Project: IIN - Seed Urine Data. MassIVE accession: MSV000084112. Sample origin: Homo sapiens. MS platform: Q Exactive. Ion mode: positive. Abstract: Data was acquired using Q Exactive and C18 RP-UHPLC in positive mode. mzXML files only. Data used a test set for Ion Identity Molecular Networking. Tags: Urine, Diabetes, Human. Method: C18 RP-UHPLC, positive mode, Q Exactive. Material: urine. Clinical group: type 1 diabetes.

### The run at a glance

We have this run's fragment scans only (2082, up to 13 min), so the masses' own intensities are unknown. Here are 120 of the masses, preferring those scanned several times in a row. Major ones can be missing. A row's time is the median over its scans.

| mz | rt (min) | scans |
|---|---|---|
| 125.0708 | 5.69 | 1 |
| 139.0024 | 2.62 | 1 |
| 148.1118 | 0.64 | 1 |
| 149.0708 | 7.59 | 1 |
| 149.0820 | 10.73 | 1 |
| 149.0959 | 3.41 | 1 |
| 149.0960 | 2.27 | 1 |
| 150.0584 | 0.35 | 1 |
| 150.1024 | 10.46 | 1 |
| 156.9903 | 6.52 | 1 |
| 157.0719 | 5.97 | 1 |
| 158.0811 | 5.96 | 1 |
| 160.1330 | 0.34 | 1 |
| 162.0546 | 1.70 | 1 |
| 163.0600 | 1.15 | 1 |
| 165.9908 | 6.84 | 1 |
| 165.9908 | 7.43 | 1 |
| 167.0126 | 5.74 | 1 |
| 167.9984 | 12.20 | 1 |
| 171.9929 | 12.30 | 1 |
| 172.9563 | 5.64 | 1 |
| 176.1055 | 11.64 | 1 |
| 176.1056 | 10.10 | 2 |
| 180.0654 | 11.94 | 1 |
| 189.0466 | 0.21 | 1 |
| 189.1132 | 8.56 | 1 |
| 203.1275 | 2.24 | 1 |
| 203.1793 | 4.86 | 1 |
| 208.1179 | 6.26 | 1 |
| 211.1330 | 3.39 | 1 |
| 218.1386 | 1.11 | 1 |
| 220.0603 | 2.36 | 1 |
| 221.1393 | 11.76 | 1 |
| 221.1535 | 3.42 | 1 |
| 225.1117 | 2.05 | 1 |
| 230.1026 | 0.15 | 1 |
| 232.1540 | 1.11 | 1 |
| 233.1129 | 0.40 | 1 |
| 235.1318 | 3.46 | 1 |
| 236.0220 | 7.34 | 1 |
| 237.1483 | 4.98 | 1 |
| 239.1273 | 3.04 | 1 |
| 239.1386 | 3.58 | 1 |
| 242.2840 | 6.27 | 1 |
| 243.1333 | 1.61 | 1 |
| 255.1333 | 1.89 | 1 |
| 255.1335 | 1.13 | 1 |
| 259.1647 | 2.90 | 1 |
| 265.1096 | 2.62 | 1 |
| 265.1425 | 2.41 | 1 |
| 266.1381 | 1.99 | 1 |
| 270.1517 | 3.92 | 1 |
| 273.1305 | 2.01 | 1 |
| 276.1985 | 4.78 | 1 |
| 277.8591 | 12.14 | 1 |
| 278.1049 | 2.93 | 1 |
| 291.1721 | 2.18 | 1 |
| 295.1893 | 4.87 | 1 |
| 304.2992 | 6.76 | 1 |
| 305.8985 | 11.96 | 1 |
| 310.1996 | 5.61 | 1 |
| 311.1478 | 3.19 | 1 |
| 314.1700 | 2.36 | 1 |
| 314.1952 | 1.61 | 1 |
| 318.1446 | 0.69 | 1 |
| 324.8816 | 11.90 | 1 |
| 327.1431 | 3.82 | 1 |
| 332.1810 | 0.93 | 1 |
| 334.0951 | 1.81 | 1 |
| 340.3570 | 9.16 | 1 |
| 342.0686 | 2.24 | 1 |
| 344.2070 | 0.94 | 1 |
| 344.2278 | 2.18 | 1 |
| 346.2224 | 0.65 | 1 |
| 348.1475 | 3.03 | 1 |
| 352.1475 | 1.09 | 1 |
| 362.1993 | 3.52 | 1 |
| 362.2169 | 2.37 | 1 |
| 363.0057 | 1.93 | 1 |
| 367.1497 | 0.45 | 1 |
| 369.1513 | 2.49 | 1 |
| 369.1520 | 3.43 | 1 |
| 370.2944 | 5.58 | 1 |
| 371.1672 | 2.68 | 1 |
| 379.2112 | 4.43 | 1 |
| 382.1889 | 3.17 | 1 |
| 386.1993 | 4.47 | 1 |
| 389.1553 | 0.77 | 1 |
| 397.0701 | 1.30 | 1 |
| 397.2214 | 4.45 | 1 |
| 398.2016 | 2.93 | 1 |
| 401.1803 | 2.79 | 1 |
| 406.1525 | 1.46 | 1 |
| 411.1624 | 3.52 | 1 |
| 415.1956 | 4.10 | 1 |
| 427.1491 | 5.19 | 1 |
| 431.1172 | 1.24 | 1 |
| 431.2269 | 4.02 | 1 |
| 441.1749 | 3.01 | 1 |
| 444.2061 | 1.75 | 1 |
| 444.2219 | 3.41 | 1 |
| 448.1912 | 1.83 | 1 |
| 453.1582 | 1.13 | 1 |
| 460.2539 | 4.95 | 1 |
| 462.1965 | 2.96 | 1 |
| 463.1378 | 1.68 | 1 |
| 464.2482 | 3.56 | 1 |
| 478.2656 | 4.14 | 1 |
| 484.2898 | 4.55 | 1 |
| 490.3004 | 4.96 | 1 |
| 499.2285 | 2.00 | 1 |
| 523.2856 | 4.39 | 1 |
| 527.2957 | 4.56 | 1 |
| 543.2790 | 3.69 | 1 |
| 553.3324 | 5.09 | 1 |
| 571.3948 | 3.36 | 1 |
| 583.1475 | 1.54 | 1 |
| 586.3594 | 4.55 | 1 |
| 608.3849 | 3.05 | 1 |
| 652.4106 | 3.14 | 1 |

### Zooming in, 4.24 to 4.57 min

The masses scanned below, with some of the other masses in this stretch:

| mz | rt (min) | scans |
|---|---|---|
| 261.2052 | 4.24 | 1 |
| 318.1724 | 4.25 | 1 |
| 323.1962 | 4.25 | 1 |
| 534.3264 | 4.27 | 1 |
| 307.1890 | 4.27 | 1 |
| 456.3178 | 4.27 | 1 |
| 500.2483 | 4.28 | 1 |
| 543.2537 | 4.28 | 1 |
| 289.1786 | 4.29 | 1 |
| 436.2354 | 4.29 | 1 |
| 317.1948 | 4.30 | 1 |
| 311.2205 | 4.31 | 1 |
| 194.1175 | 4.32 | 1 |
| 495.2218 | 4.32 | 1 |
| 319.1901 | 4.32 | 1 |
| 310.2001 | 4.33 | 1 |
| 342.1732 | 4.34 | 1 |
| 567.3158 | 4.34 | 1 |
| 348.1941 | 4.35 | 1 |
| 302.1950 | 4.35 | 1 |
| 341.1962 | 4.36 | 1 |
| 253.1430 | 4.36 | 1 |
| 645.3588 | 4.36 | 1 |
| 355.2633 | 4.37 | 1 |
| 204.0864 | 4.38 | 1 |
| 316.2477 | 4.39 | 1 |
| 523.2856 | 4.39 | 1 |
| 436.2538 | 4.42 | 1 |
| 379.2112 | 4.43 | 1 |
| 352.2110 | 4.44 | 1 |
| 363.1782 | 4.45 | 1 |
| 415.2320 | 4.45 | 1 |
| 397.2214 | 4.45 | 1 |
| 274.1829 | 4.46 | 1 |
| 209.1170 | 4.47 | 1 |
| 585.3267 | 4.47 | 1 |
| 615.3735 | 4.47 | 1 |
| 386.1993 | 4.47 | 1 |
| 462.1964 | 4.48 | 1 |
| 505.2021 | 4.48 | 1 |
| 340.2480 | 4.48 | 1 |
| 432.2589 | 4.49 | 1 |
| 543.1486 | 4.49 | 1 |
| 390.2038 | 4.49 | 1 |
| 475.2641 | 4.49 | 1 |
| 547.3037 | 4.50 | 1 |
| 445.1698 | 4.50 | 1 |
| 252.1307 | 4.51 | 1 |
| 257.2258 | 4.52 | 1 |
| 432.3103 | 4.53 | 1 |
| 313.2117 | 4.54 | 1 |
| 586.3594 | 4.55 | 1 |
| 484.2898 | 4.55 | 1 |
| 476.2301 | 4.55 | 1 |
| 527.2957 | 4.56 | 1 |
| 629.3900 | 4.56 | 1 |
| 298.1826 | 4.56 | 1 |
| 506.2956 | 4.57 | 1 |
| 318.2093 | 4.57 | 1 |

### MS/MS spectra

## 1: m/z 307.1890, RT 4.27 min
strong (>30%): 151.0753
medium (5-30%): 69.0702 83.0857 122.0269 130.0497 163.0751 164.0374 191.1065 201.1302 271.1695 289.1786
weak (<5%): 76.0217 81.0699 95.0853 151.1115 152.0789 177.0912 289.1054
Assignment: Ion C18H27O4+, likely [M+H]+ of C18H26O4; structure open.
Assigned peaks:
289.1786: C18H25O3+ (loss of H2O)
271.1695: C18H23O2+ (loss of 2 H2O)
191.1065: C12H15O2+ (loss of C6H12O2)
177.0912: C11H13O2+ (loss of C7H14O2)
163.0751: C10H11O2+ (loss of C8H16O2)
151.0753: C9H11O2+ (loss of C9H16O2)
83.0857: C6H11+
69.0702: C5H9+
Chance of each structure for C18H26O4 [M+H]+:
5'-Carboxy-gamma-chromanol, Cc1c(O)cc2c(c1C)OC(C)(CCCC(C)C(=O)O)CC2 43%
other 57%

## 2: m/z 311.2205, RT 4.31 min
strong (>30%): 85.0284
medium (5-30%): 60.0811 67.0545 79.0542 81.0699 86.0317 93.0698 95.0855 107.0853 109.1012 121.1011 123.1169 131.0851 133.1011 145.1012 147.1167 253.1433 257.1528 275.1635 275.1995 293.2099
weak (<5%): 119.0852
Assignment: Ion formula C18H31O4+; adduct and structure open.
Assigned peaks:
293.2099: C18H29O3+ (loss of H2O)
275.1995: C18H27O2+ (loss of 2 H2O)
253.1433: C14H21O4+ (loss of C4H10)
147.1167: C11H15+ (loss of C7H16O4)
145.1012: C11H13+
133.1011: C10H13+ (loss of C8H18O4)
131.0851: C10H11+
123.1169: C9H15+ (loss of C9H16O4)
121.1011: C9H13+ (loss of C9H18O4)
119.0852: C9H11+ (loss of C9H20O4)
109.1012: C8H13+
107.0853: C8H11+
95.0855: C7H11+
93.0698: C7H9+
85.0284: C4H5O2+
81.0699: C6H9+
79.0542: C6H7+
67.0545: C5H7+

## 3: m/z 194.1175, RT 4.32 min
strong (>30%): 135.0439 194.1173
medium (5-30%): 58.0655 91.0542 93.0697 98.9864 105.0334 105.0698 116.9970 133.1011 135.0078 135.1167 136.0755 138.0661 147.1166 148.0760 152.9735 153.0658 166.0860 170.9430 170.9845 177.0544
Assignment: Ion formula C11H16NO2+; adduct and structure open.
Assigned peaks:
194.1173: C11H16NO2+ precursor
166.0860: C9H12NO2+ (loss of C2H4)
148.0760: C9H10NO+ (loss of C2H6O)
136.0755: C8H10NO+ (loss of C3H6O)
135.1167: C10H15+ (loss of CHNO2)
135.0439: C8H7O2+ (loss of C3H9N)
133.1011: C10H13+ (loss of CH3NO2)
105.0698: C8H9+ (loss of C3H7NO2)
105.0334: C7H5O+ (loss of C4H11NO)
93.0697: C7H9+ (loss of C4H7NO2)
91.0542: C7H7+ (loss of C4H9NO2)
58.0655: C3H8N+ (loss of C8H8O2)

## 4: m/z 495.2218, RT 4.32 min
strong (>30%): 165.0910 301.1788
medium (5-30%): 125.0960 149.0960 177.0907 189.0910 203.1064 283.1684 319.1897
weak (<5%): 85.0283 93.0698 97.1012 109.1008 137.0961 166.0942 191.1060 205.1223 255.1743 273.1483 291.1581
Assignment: Ion formula C25H35O10+; adduct and structure open.
Assigned peaks:
319.1897: C19H27O4+ (loss of C6H8O6)
301.1788: C19H25O3+ (loss of C6H10O7)
283.1684: C19H23O2+
273.1483: C17H21O3+
255.1743: C18H23O+
205.1223: C13H17O2+
203.1064: C13H15O2+
189.0910: C12H13O2+
177.0907: C11H13O2+
165.0910: C10H13O2+
149.0960: C10H13O+
125.0960: C8H13O+
97.1012: C7H13+
85.0283: C4H5O2+

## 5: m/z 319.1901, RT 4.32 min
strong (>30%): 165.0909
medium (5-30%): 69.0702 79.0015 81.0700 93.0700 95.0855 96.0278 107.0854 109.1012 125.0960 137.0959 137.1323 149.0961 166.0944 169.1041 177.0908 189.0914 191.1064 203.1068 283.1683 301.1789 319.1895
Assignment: Ion formula C19H27O4+; adduct and structure open.
Assigned peaks:
319.1895: C19H27O4+ precursor
301.1789: C19H25O3+ (loss of H2O)
283.1683: C19H23O2+ (loss of 2 H2O)
203.1068: C13H15O2+ (loss of C6H12O2)
191.1064: C12H15O2+ (loss of C7H12O2)
189.0914: C12H13O2+ (loss of C7H14O2)
177.0908: C11H13O2+ (loss of C8H14O2)
165.0909: C10H13O2+ (loss of C9H14O2)
149.0961: C10H13O+ (loss of C9H14O3)
137.1323: C10H17+ (loss of C9H10O4)
137.0959: C9H13O+ (loss of C10H14O3)
125.0960: C8H13O+ (loss of C11H14O3)
109.1012: C8H13+
107.0854: C8H11+
95.0855: C7H11+
93.0700: C7H9+
81.0700: C6H9+
69.0702: C5H9+

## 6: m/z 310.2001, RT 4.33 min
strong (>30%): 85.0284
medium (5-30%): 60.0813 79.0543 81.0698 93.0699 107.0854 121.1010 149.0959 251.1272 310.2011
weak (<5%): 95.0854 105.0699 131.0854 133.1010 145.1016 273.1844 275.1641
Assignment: Fragments are those of a acylcarnitine. Mass fits CAR 10:3, C17H27NO4, as [M+H]+. The chain is known only by its carbons and double bonds.
Assigned peaks:
310.2011: C17H28NO4+ precursor
275.1641: C17H23O3+ (loss of H2O + NH3)
251.1272: C14H19O4+ (loss of C3H9N)
149.0959: C10H13O+ (loss of C7H15NO3)
131.0854: C10H11+ (loss of C7H17NO4)
121.1010: C9H13+ (loss of C8H15NO4)
107.0854: C8H11+
105.0699: C8H9+
95.0854: C7H11+
93.0699: C7H9+
85.0284: C4H5O2+
81.0698: C6H9+
79.0543: C6H7+
60.0813: C3H10N+

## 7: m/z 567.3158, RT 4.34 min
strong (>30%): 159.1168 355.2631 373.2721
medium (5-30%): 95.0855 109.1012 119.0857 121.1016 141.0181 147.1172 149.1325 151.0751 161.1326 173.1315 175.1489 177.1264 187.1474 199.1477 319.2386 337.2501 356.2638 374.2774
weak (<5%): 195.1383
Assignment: Ion formula C30H47O10+; adduct and structure open. Class: Steroids and steroid derivatives.
Assigned peaks:
373.2721: C24H37O3+ (loss of C6H10O7)
355.2631: C24H35O2+
199.1477: C15H19+
195.1383: C12H19O2+
187.1474: C14H19+
177.1264: C12H17O+
175.1489: C13H19+
173.1315: C13H17+
161.1326: C12H17+
159.1168: C12H15+
151.0751: C9H11O2+
149.1325: C11H17+
147.1172: C11H15+
141.0181: C6H5O4+
121.1016: C9H13+
119.0857: C9H11+
109.1012: C8H13+
95.0855: C7H11+

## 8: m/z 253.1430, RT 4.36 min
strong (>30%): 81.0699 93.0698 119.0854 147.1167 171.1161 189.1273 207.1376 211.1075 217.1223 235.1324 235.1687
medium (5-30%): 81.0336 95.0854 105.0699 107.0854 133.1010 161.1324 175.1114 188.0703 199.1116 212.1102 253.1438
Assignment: Ion formula C14H21O4+; adduct and structure open.
Assigned peaks:
253.1438: C14H21O4+ precursor
235.1324: C14H19O3+ (loss of H2O)
217.1223: C14H17O2+ (loss of 2 H2O)
207.1376: C13H19O2+ (loss of CH2O2)
199.1116: C14H15O+ (loss of 3 H2O)
189.1273: C13H17O+ (loss of CH2O2 + H2O)
175.1114: C12H15O+ (loss of C2H6O3)
171.1161: C13H15+
161.1324: C12H17+ (loss of C2H4O4)
147.1167: C11H15+ (loss of C3H6O4)
133.1010: C10H13+ (loss of C4H8O4)
119.0854: C9H11+ (loss of C5H10O4)
107.0854: C8H11+ (loss of C6H10O4)
105.0699: C8H9+ (loss of C6H12O4)
95.0854: C7H11+ (loss of C7H10O4)
93.0698: C7H9+ (loss of C7H12O4)
81.0699: C6H9+ (loss of C8H12O4)
81.0336: C5H5O+ (loss of C9H16O3)

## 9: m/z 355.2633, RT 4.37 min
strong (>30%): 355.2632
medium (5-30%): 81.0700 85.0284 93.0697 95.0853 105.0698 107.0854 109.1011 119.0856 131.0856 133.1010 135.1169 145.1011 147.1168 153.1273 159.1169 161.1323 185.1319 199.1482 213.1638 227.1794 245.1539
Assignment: Ion formula C24H35O2+; adduct and structure open. May be an in-source fragment.
Assigned peaks:
355.2632: C24H35O2+ precursor
245.1539: C16H21O2+ (loss of C8H14)
227.1794: C17H23+ (loss of C7H12O2)
213.1638: C16H21+ (loss of C8H14O2)
199.1482: C15H19+ (loss of C9H16O2)
185.1319: C14H17+ (loss of C10H18O2)
161.1323: C12H17+ (loss of C12H18O2)
159.1169: C12H15+ (loss of C12H20O2)
153.1273: C10H17O+
147.1168: C11H15+
145.1011: C11H13+
135.1169: C10H15+
133.1010: C10H13+
131.0856: C10H11+
119.0856: C9H11+
109.1011: C8H13+
107.0854: C8H11+
105.0698: C8H9+
95.0853: C7H11+
93.0697: C7H9+
85.0284: C4H5O2+
81.0700: C6H9+

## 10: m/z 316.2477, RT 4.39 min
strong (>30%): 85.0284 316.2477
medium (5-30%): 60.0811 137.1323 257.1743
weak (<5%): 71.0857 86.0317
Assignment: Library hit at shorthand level: CAR 10:0 | C17H33NO4 | [M+H]+.
Assigned peaks:
316.2477: C17H34NO4+ precursor
257.1743: C14H25O4+ (loss of C3H9N)
85.0284: C4H5O2+
71.0857: C5H11+
60.0811: C3H10N+

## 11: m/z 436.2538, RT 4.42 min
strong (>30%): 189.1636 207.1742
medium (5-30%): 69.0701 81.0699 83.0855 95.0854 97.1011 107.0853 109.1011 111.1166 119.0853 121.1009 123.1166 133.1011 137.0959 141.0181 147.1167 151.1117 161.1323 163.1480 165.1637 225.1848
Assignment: Ion C20H38NO9+, likely [M+NH4]+ of C20H34O9; structure open.
Assigned peaks:
225.1848: C14H25O2+
207.1742: C14H23O+
189.1636: C14H21+
165.1637: C12H21+
163.1480: C12H19+
161.1323: C12H17+
151.1117: C10H15O+
147.1167: C11H15+
141.0181: C6H5O4+
137.0959: C9H13O+
133.1011: C10H13+
123.1166: C9H15+
121.1009: C9H13+
119.0853: C9H11+
111.1166: C8H15+
109.1011: C8H13+
107.0853: C8H11+
97.1011: C7H13+
95.0854: C7H11+
83.0855: C6H11+
81.0699: C6H9+
69.0701: C5H9+

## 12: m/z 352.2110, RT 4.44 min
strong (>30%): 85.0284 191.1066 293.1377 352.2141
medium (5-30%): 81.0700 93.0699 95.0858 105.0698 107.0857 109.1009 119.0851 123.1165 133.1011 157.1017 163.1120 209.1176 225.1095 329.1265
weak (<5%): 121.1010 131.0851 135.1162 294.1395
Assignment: Ion formula C19H30NO5+; adduct and structure open.
Assigned peaks:
352.2141: C19H30NO5+ precursor
293.1377: C16H21O5+ (loss of C3H9N)
209.1176: C12H17O3+ (loss of C7H13NO2)
191.1066: C12H15O2+ (loss of C7H15NO3)
163.1120: C11H15O+ (loss of C8H15NO4)
157.1017: C12H13+ (loss of C7H17NO5)
135.1162: C10H15+
133.1011: C10H13+
131.0851: C10H11+
123.1165: C9H15+
121.1010: C9H13+
119.0851: C9H11+
109.1009: C8H13+
107.0857: C8H11+
105.0698: C8H9+
95.0858: C7H11+
93.0699: C7H9+
85.0284: C4H5O2+
81.0700: C6H9+

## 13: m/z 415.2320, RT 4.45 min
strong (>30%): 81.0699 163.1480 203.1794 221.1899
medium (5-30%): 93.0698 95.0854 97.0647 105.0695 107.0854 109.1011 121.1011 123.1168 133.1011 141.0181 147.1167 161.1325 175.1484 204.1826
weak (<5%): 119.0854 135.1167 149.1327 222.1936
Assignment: Ion formula C21H35O8+; adduct and structure open.
Assigned peaks:
221.1899: C15H25O+ (loss of C6H10O7)
203.1794: C15H23+
175.1484: C13H19+
163.1480: C12H19+
161.1325: C12H17+
149.1327: C11H17+
147.1167: C11H15+
141.0181: C6H5O4+
135.1167: C10H15+
133.1011: C10H13+
123.1168: C9H15+
121.1011: C9H13+
119.0854: C9H11+
109.1011: C8H13+
107.0854: C8H11+
105.0695: C8H9+
97.0647: C6H9O+
95.0854: C7H11+
93.0698: C7H9+
81.0699: C6H9+

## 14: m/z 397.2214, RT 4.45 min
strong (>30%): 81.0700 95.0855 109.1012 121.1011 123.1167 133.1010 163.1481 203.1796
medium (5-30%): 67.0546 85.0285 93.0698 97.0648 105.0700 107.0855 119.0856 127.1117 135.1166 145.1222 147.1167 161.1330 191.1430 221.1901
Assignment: Ion formula C21H33O7+; adduct and structure open.
Assigned peaks:
221.1901: C15H25O+ (loss of C6H8O6)
203.1796: C15H23+ (loss of C6H10O7)
191.1430: C13H19O+
163.1481: C12H19+
161.1330: C12H17+
147.1167: C11H15+
145.1222: C8H17O2+
135.1166: C10H15+
133.1010: C10H13+
127.1117: C8H15O+
123.1167: C9H15+
121.1011: C9H13+
119.0856: C9H11+
109.1012: C8H13+
107.0855: C8H11+
105.0700: C8H9+
97.0648: C6H9O+
95.0855: C7H11+
93.0698: C7H9+
85.0285: C4H5O2+
81.0700: C6H9+
67.0546: C5H7+

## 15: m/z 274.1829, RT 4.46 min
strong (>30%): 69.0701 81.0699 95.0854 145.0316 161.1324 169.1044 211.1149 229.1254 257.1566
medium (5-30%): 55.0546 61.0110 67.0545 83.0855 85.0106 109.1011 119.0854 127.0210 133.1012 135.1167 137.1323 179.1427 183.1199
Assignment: Ion formula C14H28NO2S+; adduct and structure open.
Assigned peaks:
257.1566: C14H25O2S+ (loss of NH3)
229.1254: C12H21O2S+ (loss of C2H7N)
211.1149: C12H19OS+
183.1199: C11H19S+ (loss of C3H9NO2)
179.1427: C12H19O+
169.1044: C10H17S+ (loss of C4H11NO2)
161.1324: C12H17+
145.0316: C6H9O2S+ (loss of C8H19N)
137.1323: C10H17+ (loss of C4H11NO2S)
135.1167: C10H15+
133.1012: C10H13+
127.0210: C6H7OS+
119.0854: C9H11+
109.1011: C8H13+ (loss of C6H15NO2S)
95.0854: C7H11+ (loss of C7H17NO2S)
85.0106: C4H5S+ (loss of C10H23NO2)
83.0855: C6H11+ (loss of C8H17NO2S)
81.0699: C6H9+ (loss of C8H19NO2S)
69.0701: C5H9+
67.0545: C5H7+
61.0110: C2H5S+
55.0546: C4H7+

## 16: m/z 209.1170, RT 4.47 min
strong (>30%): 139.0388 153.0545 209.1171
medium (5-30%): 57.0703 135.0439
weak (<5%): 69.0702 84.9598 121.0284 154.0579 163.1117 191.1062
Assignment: Ion formula C12H17O3+; adduct and structure open.
Assigned peaks:
209.1171: C12H17O3+ precursor
191.1062: C12H15O2+ (loss of H2O)
153.0545: C8H9O3+ (loss of C4H8)
139.0388: C7H7O3+ (loss of C5H10)
135.0439: C8H7O2+ (loss of C4H10O)
121.0284: C7H5O2+ (loss of C5H12O)
57.0703: C4H9+ (loss of C8H8O3)

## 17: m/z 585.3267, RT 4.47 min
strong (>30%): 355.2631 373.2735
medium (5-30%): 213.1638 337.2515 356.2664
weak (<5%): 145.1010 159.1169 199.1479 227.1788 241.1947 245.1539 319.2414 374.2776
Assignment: Ion C30H49O11+, likely [M+H]+ of C30H48O11; structure open.
Assigned peaks:
373.2735: C24H37O3+
355.2631: C24H35O2+
245.1539: C16H21O2+
213.1638: C16H21+
Chance of each structure for C30H48O11 [M+H]+:
hyocholate 6-O-(beta-glucuronate), CC(CCC(=O)O)C1CCC2C3C(O)C(OC4OC(C(=O)O)C(O)C(O)C4O)C4CC(O)CCC4(C)C3CCC12C 8%
CC(CCC(=O)O)C1CCC2C3C(OC4OC(C(=O)O)C(O)C(O)C4O)C(O)C4CC(O)CCC4(C)C3CCC12C 6%
other 86%

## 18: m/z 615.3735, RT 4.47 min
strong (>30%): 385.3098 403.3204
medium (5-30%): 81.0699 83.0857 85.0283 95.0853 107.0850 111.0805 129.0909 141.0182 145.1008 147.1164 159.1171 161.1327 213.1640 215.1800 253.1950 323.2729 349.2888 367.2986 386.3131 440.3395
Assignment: Ion C32H55O11+, likely [M+H]+ of C32H54O11; structure open.
Assigned peaks:
403.3204: C26H43O3+
385.3098: C26H41O2+
323.2729: C24H35+
253.1950: C19H25+
215.1800: C16H23+
213.1640: C16H21+
161.1327: C12H17+
159.1171: C12H15+
147.1164: C11H15+
145.1008: C11H13+
141.0182: C6H5O4+
129.0909: C7H13O2+
111.0805: C7H11O+
107.0850: C8H11+
95.0853: C7H11+
85.0283: C4H5O2+
83.0857: C6H11+
81.0699: C6H9+

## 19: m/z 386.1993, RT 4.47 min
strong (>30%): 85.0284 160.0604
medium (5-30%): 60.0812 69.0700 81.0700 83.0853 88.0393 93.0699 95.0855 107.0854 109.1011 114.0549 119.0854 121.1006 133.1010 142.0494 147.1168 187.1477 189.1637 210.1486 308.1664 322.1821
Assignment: Tentative composition C19H32NO5S+.
Assigned peaks:
322.1821: C18H28NO2S+ (loss of CH2O2 + H2O)
308.1664: C17H26NO2S+ (loss of C2H6O3)
210.1486: C12H20NO2+ (loss of C7H12O3S)
189.1637: C14H21+ (loss of C5H11NO5S)
187.1477: C14H19+ (loss of C5H13NO5S)
160.0604: C6H10NO4+
147.1168: C11H15+
142.0494: C6H8NO3+
133.1010: C10H13+
121.1006: C9H13+
119.0854: C9H11+
114.0549: C5H8NO2+
109.1011: C8H13+
107.0854: C8H11+
95.0855: C7H11+
93.0699: C7H9+
88.0393: C3H6NO2+
85.0284: C4H5O2+
83.0853: C6H11+
81.0700: C6H9+
69.0700: C5H9+
60.0812: C3H10N+

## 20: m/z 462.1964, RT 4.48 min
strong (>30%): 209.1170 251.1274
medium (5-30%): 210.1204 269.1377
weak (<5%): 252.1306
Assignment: Ion C20H32NO11+, likely [M+NH4]+ of C20H28O11; structure open.
Assigned peaks:
269.1377: C14H21O5+ (loss of C6H11NO6)
251.1274: C14H19O4+
209.1170: C12H17O3+

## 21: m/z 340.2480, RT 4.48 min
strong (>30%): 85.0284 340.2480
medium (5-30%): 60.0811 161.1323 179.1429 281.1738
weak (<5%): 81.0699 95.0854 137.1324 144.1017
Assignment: Lipid: CAR 12:2 (C19H33NO4, [M+H]+).
Assigned peaks:
340.2480: C19H34NO4+ precursor
281.1738: C16H25O4+ (loss of C3H9N)
179.1429: C12H19O+ (loss of C7H15NO3)
161.1323: C12H17+ (loss of C7H17NO4)
95.0854: C7H11+
85.0284: C4H5O2+
60.0811: C3H10N+

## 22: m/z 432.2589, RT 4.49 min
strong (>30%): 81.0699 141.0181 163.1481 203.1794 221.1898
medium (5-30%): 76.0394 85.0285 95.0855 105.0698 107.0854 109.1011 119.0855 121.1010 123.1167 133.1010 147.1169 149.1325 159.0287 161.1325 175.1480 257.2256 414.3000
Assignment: Ion C21H38NO8+, likely [M+NH4]+ of C21H34O8; structure open.
Assigned peaks:
257.2256: C19H29+
221.1898: C15H25O+
203.1794: C15H23+
175.1480: C13H19+
163.1481: C12H19+
161.1325: C12H17+
159.0287: C6H7O5+
149.1325: C11H17+
147.1169: C11H15+
141.0181: C6H5O4+
133.1010: C10H13+
123.1167: C9H15+
121.1010: C9H13+
119.0855: C9H11+
109.1011: C8H13+
107.0854: C8H11+
105.0698: C8H9+
95.0855: C7H11+
85.0285: C4H5O2+
81.0699: C6H9+

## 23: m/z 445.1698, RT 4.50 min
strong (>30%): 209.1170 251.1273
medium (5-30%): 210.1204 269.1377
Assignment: Appears at about the same time as scan 20, and the two masses fit one molecule, C20H28O11, as [M+NH4]+ there and [M+H]+ here. So this ion is probably C20H29O11+.
Assigned peaks:
269.1377: C14H21O5+ (loss of C6H8O6)
251.1273: C14H19O4+ (loss of C6H10O7)
209.1170: C12H17O3+
Chance of each structure for C20H28O11 [M+H]+:
CCCCCc1oc(CCC(=O)OC2OC(C(=O)O)C(O)C(O)C2O)c(C(=O)O)c1C (in silico) 11%
other 89%

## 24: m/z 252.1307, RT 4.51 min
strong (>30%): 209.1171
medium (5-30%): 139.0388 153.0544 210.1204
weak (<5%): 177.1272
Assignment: Formula: undetermined. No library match.

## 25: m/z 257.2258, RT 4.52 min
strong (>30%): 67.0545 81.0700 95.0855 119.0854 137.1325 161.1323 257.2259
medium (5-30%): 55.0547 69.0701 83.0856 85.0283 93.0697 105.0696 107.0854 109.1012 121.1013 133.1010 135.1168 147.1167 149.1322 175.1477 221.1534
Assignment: Ion formula C19H29+; adduct and structure open.
Assigned peaks:
257.2259: C19H29+ precursor
175.1477: C13H19+ (loss of C6H10)
161.1323: C12H17+ (loss of C7H12)
149.1322: C11H17+ (loss of C8H12)
147.1167: C11H15+ (loss of C8H14)
137.1325: C10H17+ (loss of C9H12)
135.1168: C10H15+ (loss of C9H14)
133.1010: C10H13+ (loss of C9H16)
121.1013: C9H13+ (loss of C10H16)
119.0854: C9H11+ (loss of C10H18)
109.1012: C8H13+ (loss of C11H16)
107.0854: C8H11+ (loss of C11H18)
105.0696: C8H9+ (loss of C11H20)
95.0855: C7H11+ (loss of C12H18)
93.0697: C7H9+ (loss of C12H20)
83.0856: C6H11+ (loss of C13H18)
81.0700: C6H9+ (loss of C13H20)
69.0701: C5H9+ (loss of C14H20)
67.0545: C5H7+ (loss of C14H22)
55.0547: C4H7+

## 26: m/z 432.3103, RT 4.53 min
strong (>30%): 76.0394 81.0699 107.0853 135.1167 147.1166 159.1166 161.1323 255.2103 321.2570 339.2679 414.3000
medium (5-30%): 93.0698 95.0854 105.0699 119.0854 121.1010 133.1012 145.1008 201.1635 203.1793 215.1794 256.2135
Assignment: Ion formula C26H42NO4+; adduct and structure open. Class: Steroids and steroid derivatives.
Assigned peaks:
414.3000: C26H40NO3+ (loss of H2O)
339.2679: C24H35O+ (loss of C2H7NO3)
321.2570: C24H33+
255.2103: C19H27+ (loss of C7H15NO4)
215.1794: C16H23+
203.1793: C15H23+
201.1635: C15H21+
161.1323: C12H17+
159.1166: C12H15+
147.1166: C11H15+
145.1008: C11H13+
135.1167: C10H15+
133.1012: C10H13+
121.1010: C9H13+
119.0854: C9H11+
107.0853: C8H11+
105.0699: C8H9+
95.0854: C7H11+
93.0698: C7H9+
81.0699: C6H9+
76.0394: C2H6NO2+

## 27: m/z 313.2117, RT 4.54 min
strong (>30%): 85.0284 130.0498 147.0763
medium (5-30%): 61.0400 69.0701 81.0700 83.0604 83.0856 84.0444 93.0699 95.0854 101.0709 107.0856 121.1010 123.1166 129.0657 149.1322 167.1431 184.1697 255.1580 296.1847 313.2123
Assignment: Ion formula C16H29N2O4+; adduct and structure open.
Assigned peaks:
313.2123: C16H29N2O4+ precursor
296.1847: C16H26NO4+ (loss of NH3)
255.1580: C14H23O4+ (loss of C2H6N2)
184.1697: C11H22NO+ (loss of C5H7NO3)
167.1431: C11H19O+ (loss of C5H10N2O3)
149.1322: C11H17+ (loss of C5H12N2O4)
147.0763: C5H11N2O3+ (loss of C11H18O)
130.0498: C5H8NO3+ (loss of C11H21NO)
129.0657: C5H9N2O2+ (loss of C11H20O2)
123.1166: C9H15+ (loss of C7H14N2O4)
121.1010: C9H13+ (loss of C7H16N2O4)
107.0856: C8H11+
101.0709: C4H9N2O+
95.0854: C7H11+
93.0699: C7H9+
85.0284: C4H5O2+
84.0444: C4H6NO+
83.0856: C6H11+
83.0604: C4H7N2+
81.0700: C6H9+
69.0701: C5H9+

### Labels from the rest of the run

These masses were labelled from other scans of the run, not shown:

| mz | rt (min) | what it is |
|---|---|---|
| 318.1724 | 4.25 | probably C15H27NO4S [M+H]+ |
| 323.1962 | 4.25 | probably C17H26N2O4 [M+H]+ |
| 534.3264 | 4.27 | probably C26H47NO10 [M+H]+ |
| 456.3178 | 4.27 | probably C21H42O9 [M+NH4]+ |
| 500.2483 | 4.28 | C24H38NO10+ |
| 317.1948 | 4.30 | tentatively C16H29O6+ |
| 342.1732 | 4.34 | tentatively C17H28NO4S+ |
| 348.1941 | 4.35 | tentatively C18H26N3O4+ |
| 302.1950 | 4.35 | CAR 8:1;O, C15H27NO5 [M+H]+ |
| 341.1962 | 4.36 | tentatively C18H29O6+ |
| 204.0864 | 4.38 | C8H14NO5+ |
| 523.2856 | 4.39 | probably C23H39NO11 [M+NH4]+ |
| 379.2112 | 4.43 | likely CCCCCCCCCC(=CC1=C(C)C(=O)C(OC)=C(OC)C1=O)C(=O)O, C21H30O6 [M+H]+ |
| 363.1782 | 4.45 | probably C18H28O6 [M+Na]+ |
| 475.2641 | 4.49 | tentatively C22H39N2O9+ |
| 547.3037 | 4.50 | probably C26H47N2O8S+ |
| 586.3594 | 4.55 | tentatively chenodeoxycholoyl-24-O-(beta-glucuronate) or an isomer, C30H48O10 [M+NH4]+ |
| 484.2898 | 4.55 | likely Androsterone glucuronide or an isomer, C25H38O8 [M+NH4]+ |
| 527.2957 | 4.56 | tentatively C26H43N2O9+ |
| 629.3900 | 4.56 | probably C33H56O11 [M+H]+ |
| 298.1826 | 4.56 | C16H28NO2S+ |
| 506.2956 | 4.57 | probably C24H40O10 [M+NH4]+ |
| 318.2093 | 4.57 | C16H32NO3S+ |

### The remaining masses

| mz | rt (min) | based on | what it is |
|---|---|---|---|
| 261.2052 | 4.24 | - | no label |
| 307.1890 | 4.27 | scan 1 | probably C18H26O4 [M+H]+ |
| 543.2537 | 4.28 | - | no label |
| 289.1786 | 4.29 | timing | probably [M+H-H2O]+ of the molecule that gives 307.1890 (C18H26O4) |
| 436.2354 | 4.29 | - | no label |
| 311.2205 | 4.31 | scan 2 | C18H31O4+ |
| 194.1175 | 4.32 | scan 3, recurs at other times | C11H16NO2+ (perhaps background, or a peak's tail) |
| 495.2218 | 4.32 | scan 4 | C25H35O10+ |
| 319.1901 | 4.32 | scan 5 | C19H27O4+ |
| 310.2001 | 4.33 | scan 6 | CAR 10:3, C17H27NO4 [M+H]+ |
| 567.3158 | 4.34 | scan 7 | C30H47O10+ |
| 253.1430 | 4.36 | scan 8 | C14H21O4+ |
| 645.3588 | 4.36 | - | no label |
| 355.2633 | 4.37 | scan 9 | C24H35O2+ |
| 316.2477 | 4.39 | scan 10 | putatively CAR 10:0, C17H33NO4 [M+H]+ |
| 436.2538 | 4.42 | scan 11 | probably C20H34O9 [M+NH4]+ |
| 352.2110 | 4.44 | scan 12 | C19H30NO5+ |
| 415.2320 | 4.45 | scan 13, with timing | probably [M+H]+ of the molecule that gives 432.2589 (C21H34O8) |
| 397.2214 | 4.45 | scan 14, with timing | probably [M+H-H2O]+ of the molecule that gives 432.2589 (C21H34O8) |
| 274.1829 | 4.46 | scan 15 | C14H28NO2S+ |
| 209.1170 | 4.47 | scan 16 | C12H17O3+ |
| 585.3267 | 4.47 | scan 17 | probably C30H48O11 [M+H]+ |
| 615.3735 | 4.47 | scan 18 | probably C32H54O11 [M+H]+ |
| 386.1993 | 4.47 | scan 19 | tentatively C19H32NO5S+ |
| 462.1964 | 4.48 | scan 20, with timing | probably [M+NH4]+ of the molecule that gives 445.1698 (C20H28O11) |
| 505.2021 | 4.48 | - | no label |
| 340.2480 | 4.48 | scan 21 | CAR 12:2, C19H33NO4 [M+H]+ |
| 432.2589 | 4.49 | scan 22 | probably C21H34O8 [M+NH4]+ |
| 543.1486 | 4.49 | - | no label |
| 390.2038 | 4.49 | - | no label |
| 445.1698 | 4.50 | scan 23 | probably C20H28O11 [M+H]+ |
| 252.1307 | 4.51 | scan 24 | no label |
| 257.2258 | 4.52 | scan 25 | C19H29+ |
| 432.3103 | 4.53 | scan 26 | C26H42NO4+ |
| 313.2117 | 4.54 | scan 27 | C16H29N2O4+ |
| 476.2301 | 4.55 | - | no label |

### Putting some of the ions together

- At 4.27 min, 2 masses probably come from one molecule, C18H26O4: 307.1890 [M+H]+ and 289.1786 [M+H-H2O]+.
- At 4.49 min, 3 masses probably come from one molecule, C21H34O8: 432.2589 [M+NH4]+, 415.2320 [M+H]+ and 397.2214 [M+H-H2O]+.
- At 4.50 min, 2 masses probably come from one molecule, C20H28O11: 445.1698 [M+H]+ and 462.1964 [M+NH4]+.